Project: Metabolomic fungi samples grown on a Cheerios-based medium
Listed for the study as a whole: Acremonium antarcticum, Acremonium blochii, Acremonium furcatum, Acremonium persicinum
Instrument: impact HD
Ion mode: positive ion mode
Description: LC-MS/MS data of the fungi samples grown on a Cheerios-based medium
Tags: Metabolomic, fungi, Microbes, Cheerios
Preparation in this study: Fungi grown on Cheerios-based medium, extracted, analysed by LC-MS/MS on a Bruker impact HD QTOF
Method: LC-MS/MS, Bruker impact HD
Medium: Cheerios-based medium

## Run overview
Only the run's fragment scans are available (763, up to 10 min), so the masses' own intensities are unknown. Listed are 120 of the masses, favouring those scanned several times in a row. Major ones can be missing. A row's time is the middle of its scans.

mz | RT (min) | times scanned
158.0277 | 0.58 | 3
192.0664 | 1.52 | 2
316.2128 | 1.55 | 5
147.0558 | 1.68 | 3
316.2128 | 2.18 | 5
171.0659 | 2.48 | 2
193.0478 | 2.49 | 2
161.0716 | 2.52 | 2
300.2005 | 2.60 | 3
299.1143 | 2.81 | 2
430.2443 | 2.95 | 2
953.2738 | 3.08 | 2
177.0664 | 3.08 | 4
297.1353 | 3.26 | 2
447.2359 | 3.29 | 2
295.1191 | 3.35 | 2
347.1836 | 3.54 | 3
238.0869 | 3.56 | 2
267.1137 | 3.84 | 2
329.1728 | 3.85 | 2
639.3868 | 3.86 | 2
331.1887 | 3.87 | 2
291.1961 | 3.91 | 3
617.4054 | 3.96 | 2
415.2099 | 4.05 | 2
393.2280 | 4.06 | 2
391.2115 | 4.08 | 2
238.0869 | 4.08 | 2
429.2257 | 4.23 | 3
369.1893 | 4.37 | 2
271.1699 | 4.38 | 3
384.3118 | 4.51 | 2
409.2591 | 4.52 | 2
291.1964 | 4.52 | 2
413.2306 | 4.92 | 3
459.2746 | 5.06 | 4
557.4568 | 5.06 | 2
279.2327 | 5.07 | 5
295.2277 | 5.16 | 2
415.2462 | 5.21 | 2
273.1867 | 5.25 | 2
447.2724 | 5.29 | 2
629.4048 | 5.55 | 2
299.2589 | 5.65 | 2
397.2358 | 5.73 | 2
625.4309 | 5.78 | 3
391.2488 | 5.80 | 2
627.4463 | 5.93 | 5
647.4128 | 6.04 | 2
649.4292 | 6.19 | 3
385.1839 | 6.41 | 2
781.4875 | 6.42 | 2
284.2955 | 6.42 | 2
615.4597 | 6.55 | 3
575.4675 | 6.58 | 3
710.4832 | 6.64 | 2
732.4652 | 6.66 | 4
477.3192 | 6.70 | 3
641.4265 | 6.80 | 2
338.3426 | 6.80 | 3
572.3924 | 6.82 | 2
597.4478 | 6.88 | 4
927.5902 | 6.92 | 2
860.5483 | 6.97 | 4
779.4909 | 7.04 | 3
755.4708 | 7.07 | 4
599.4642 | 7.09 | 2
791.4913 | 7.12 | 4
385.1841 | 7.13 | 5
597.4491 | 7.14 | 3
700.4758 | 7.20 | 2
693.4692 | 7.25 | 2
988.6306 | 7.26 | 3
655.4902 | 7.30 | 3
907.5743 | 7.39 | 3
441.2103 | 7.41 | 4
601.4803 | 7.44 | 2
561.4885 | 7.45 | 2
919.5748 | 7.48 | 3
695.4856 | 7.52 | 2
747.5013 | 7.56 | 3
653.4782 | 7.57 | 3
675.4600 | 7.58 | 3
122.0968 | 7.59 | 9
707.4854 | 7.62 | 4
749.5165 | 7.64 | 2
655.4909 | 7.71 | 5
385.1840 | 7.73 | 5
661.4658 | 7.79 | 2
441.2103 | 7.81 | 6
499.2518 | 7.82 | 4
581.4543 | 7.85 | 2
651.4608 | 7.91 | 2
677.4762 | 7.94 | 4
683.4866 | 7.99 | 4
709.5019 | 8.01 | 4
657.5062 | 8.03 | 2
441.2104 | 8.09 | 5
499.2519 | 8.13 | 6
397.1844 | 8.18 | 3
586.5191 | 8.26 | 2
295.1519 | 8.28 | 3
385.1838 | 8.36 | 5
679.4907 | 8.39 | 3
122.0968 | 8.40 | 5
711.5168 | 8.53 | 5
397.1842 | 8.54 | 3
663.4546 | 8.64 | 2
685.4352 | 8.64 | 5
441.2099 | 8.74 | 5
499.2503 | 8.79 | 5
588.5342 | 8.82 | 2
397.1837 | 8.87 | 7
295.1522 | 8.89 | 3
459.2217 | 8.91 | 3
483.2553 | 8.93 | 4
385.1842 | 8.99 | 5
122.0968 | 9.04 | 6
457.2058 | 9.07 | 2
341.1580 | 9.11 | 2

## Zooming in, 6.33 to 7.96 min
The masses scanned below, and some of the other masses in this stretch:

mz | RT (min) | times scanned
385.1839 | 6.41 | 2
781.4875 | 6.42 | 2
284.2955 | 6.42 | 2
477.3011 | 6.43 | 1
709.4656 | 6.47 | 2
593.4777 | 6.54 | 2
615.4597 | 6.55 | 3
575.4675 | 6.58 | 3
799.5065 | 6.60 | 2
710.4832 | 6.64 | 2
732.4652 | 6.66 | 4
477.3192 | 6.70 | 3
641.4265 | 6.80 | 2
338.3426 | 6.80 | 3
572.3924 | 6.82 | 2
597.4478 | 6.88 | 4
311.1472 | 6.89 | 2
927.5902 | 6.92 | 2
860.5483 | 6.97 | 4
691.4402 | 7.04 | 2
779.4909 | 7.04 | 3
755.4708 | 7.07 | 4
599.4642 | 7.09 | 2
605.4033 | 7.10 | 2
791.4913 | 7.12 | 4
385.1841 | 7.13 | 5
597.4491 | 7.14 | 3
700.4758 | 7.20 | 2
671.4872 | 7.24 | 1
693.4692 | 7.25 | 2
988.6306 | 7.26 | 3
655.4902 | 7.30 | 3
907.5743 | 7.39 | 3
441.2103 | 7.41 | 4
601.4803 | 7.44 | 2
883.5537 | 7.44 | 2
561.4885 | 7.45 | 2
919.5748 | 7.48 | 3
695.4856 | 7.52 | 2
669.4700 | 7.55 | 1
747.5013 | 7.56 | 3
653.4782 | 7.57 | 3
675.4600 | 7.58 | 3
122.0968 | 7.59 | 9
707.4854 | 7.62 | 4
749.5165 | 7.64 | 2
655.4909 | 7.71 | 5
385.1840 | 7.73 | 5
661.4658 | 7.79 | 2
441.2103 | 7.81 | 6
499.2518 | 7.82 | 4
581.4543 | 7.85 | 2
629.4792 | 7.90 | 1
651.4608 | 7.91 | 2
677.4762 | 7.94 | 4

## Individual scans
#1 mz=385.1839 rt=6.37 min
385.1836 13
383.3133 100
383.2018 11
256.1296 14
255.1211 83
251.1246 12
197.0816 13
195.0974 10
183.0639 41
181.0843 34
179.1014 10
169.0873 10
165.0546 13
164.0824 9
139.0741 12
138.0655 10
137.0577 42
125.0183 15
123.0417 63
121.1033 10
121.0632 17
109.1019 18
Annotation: Fragments: 255.1211 C11H20NaO5+, 183.0639 C7H12NaO4+, 181.0843 C8H14NaO3+, 137.0577 C6H10NaO2+. Best ion formula, uncertain: C17H30NaO8+.

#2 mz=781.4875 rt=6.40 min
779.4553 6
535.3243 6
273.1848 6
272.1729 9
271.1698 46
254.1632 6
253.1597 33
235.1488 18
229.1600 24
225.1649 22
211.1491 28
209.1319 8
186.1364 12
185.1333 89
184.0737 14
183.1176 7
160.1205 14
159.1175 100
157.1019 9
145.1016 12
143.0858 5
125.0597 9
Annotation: C41H69N2O12+; most likely C41H65NO12 as [M+NH4]+. No structure assigned.

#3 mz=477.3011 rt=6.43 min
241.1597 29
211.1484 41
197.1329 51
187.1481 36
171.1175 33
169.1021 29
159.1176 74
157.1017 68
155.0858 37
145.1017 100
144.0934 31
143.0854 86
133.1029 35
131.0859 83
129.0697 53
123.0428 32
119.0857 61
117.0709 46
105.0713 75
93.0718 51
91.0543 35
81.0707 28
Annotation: Best ion formula, uncertain: C31H41O4+.

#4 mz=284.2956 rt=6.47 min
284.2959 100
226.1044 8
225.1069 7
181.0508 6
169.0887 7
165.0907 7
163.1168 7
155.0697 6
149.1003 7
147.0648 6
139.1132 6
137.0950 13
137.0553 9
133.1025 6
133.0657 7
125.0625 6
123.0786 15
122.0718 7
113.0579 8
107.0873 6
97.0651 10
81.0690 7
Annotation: Best ion formula, uncertain: C18H38NO+.

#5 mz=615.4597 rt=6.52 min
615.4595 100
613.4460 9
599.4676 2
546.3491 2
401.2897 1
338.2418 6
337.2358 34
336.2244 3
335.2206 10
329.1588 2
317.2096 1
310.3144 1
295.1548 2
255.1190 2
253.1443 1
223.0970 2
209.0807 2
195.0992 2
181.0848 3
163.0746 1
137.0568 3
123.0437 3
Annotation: Best ion formula, uncertain: C36H64NaO6+. This scan alone may not settle the call.

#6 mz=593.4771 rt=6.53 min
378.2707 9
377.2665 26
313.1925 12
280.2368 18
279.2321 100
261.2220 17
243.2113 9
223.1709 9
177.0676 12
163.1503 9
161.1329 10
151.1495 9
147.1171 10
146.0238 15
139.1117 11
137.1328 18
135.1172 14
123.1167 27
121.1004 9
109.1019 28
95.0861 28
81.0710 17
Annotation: The ion is C36H65O6+. Class: Fatty Acyls.

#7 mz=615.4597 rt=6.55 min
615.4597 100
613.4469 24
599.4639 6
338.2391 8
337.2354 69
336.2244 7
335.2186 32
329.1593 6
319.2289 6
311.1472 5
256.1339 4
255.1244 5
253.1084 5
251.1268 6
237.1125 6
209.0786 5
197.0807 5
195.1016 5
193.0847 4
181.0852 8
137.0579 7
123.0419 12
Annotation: Best ion formula, uncertain: C36H64NaO6+. This scan alone may not settle the call.

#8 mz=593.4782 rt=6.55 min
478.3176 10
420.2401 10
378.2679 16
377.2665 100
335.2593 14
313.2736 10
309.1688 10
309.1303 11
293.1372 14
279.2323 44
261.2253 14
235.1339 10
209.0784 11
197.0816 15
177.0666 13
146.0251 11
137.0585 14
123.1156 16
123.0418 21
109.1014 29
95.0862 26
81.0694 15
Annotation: The ion is C36H65O6+. This scan alone may not settle the call.

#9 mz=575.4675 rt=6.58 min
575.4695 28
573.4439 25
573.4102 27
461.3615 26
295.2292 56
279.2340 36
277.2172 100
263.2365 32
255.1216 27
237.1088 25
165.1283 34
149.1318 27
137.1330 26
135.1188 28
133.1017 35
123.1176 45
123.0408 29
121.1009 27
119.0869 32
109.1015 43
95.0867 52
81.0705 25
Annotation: Best ion formula, uncertain: C36H63O5+.

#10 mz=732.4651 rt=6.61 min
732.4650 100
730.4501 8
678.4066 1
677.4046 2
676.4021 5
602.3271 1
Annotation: Neutral losses: C4H8 to 676.4021. Ranked ion formulas (unconfirmed): C48H62NO5+, score 0.20. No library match.

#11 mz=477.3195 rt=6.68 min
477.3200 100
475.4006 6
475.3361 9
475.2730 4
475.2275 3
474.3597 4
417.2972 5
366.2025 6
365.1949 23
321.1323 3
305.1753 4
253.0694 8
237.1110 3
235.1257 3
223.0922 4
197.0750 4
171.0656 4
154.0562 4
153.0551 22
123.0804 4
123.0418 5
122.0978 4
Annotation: Neutral losses: C2H4O2 to 417.2972. C26H46NaO6+; most likely C26H46O6 as [M+Na]+. No structure assigned. This scan alone may not settle the call.

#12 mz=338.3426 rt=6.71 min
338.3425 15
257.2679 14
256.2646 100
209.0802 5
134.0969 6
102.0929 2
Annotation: C22H44NO+; most likely C22H43NO as [M+H]+. No structure assigned. Class: Fatty Acyls.
Chance of each structure for C22H43NO [M+H]+:
- 41% N-cyclohexylhexadecanamide, CCCCCCCCCCCCCCCC(=O)NC1CCCCC1
- 59% not listed

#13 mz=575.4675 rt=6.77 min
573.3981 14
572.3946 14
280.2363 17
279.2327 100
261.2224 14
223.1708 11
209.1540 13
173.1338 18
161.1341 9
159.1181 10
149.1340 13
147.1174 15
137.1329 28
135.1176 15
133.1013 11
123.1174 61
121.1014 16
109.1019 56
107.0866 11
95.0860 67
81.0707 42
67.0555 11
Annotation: Best ion formula, uncertain: C36H63O5+.

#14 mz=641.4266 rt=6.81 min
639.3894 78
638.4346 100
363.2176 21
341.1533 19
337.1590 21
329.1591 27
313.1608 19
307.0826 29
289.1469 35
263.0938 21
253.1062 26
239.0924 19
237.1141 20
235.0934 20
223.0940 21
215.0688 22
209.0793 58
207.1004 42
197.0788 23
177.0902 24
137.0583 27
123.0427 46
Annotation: Best ion formula, uncertain: C35H61O10+. This ion alone may not settle the call.

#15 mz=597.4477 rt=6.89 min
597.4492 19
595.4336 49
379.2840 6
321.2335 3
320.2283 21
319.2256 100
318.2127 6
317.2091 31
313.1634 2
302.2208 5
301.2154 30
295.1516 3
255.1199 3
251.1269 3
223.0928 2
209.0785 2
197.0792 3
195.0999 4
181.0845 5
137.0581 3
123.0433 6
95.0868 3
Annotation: Assigned ions: 319.2256 C18H32NaO3+, 317.2091 C18H30NaO3+, 301.2154 C18H30NaO2+, 181.0845 C8H14NaO3+. Best ion formula, uncertain: C36H62NaO5+.

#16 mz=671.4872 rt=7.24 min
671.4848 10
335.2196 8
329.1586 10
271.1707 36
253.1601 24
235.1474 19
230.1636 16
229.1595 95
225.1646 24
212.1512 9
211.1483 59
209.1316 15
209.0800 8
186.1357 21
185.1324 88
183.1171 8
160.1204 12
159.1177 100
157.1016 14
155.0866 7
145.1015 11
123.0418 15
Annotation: By mass alone: 159.1177 C12H15+, 157.1016 C12H13+, 155.0866 C12H11+, 145.1015 C11H13+. No confident formula. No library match.

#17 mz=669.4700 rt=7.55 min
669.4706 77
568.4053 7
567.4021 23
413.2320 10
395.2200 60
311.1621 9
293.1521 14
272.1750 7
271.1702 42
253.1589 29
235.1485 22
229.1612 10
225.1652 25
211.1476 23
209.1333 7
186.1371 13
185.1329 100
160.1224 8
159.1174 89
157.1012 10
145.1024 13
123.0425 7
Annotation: By mass alone: 159.1174 C12H15+, 157.1012 C12H13+. No confident formula. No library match.

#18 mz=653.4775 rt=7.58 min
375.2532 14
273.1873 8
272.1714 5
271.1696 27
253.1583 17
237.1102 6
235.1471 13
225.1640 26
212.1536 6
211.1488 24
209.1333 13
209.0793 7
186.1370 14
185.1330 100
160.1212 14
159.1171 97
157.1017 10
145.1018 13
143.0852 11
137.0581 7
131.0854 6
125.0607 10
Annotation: By mass alone: 159.1171 C12H15+, 157.1017 C12H13+, 145.1018 C11H13+, 131.0854 C10H11+, 125.0607 C7H9O2+. No confident formula. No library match.

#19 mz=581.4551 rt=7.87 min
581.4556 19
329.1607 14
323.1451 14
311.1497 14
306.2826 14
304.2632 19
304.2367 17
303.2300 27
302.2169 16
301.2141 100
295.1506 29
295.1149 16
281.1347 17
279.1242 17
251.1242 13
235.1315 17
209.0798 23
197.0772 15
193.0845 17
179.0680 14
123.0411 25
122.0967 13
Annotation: Assigned ions: 303.2300 C18H32NaO2+, 301.2141 C18H30NaO2+, 209.0798 C9H14NaO4+, 193.0845 C9H14NaO3+. C36H62NaO4+; most likely C36H62O4 as [M+Na]+. No structure assigned.

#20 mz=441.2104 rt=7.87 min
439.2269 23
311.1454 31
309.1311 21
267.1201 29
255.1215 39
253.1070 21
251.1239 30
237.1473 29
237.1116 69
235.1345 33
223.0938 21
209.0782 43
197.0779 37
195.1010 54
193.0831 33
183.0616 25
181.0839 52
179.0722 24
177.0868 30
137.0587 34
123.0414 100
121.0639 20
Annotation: The ion is C20H34NaO9+. This scan alone may not settle the call.

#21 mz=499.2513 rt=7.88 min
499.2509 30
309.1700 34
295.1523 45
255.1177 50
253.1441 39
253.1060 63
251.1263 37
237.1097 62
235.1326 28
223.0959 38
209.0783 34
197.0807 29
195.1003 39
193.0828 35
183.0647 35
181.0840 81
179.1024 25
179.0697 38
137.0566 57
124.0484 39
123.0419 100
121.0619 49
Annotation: No confident formula. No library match.

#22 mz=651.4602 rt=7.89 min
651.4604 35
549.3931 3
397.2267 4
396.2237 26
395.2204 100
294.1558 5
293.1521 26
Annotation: Best ion formula, uncertain: C39H64NaO6+.

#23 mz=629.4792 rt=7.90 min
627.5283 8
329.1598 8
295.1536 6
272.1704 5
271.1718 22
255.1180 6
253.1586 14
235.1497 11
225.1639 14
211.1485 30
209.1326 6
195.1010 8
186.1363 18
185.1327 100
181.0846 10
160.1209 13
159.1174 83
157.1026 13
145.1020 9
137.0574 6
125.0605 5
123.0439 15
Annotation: Best ion formula, uncertain: C39H65O6+.

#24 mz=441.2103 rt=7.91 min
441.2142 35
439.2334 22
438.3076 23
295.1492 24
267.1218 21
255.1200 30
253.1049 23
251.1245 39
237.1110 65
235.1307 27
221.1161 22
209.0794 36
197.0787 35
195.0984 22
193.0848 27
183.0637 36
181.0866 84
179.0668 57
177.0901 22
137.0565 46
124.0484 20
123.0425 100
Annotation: C20H34NaO9+; most likely C20H34O9 as [M+Na]+. No structure assigned. This scan alone may not settle the call.

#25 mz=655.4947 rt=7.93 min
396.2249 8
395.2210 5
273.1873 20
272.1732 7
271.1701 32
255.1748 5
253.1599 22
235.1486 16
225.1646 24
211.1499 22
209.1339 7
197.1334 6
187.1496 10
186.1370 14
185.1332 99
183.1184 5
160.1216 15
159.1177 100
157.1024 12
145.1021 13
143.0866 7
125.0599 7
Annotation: By mass alone: 159.1177 C12H15+, 145.1021 C11H13+, 143.0866 C11H11+, 125.0599 C7H9O2+. No confident formula. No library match.

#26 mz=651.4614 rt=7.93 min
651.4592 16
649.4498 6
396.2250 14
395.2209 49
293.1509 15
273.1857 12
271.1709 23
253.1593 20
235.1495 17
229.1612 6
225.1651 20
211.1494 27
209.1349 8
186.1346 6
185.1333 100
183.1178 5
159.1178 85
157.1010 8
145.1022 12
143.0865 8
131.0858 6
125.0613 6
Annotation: Best ion formula, uncertain: C39H64NaO6+.

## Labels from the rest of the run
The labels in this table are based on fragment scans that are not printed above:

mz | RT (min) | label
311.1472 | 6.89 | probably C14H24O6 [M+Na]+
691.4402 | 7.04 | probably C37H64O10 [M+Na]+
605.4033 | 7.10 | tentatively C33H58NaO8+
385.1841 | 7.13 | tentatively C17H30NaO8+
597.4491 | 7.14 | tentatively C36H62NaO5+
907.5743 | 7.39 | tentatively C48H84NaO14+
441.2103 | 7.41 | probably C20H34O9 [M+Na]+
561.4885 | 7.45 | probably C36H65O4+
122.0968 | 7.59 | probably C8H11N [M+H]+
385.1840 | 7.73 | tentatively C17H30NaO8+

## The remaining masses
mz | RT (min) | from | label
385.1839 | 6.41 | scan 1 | tentatively C17H30NaO8+
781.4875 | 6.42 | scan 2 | probably C41H65NO12 [M+NH4]+
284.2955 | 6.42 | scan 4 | tentatively C18H38NO+
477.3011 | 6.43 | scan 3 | tentatively C31H41O4+
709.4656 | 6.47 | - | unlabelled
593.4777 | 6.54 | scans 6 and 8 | C36H65O6+
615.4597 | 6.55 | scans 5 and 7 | tentatively C36H64NaO6+
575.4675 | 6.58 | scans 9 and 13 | tentatively C36H63O5+
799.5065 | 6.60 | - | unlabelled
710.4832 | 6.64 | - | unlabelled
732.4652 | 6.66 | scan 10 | unlabelled
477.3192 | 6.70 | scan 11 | probably C26H46O6 [M+Na]+
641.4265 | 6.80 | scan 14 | tentatively C35H61O10+
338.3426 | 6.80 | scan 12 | probably C22H43NO [M+H]+
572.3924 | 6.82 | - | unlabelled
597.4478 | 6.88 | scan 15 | tentatively C36H62NaO5+
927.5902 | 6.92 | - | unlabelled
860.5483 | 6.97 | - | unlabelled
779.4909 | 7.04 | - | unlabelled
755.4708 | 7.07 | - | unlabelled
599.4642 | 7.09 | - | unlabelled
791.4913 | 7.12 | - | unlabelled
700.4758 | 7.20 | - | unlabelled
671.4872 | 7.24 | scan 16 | unlabelled
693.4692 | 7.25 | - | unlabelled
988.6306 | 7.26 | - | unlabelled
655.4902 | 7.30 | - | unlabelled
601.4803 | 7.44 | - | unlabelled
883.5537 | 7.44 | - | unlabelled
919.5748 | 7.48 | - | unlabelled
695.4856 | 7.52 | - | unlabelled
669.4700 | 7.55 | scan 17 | unlabelled
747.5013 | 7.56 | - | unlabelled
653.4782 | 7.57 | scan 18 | unlabelled
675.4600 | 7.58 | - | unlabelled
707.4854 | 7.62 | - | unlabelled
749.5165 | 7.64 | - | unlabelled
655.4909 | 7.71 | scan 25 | unlabelled
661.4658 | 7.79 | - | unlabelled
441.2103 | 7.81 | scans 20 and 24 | probably C20H34O9 [M+Na]+
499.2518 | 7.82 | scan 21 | unlabelled
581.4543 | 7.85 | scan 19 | probably C36H62O4 [M+Na]+
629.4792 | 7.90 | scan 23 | tentatively C39H65O6+
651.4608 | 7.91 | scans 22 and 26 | tentatively C39H64NaO6+
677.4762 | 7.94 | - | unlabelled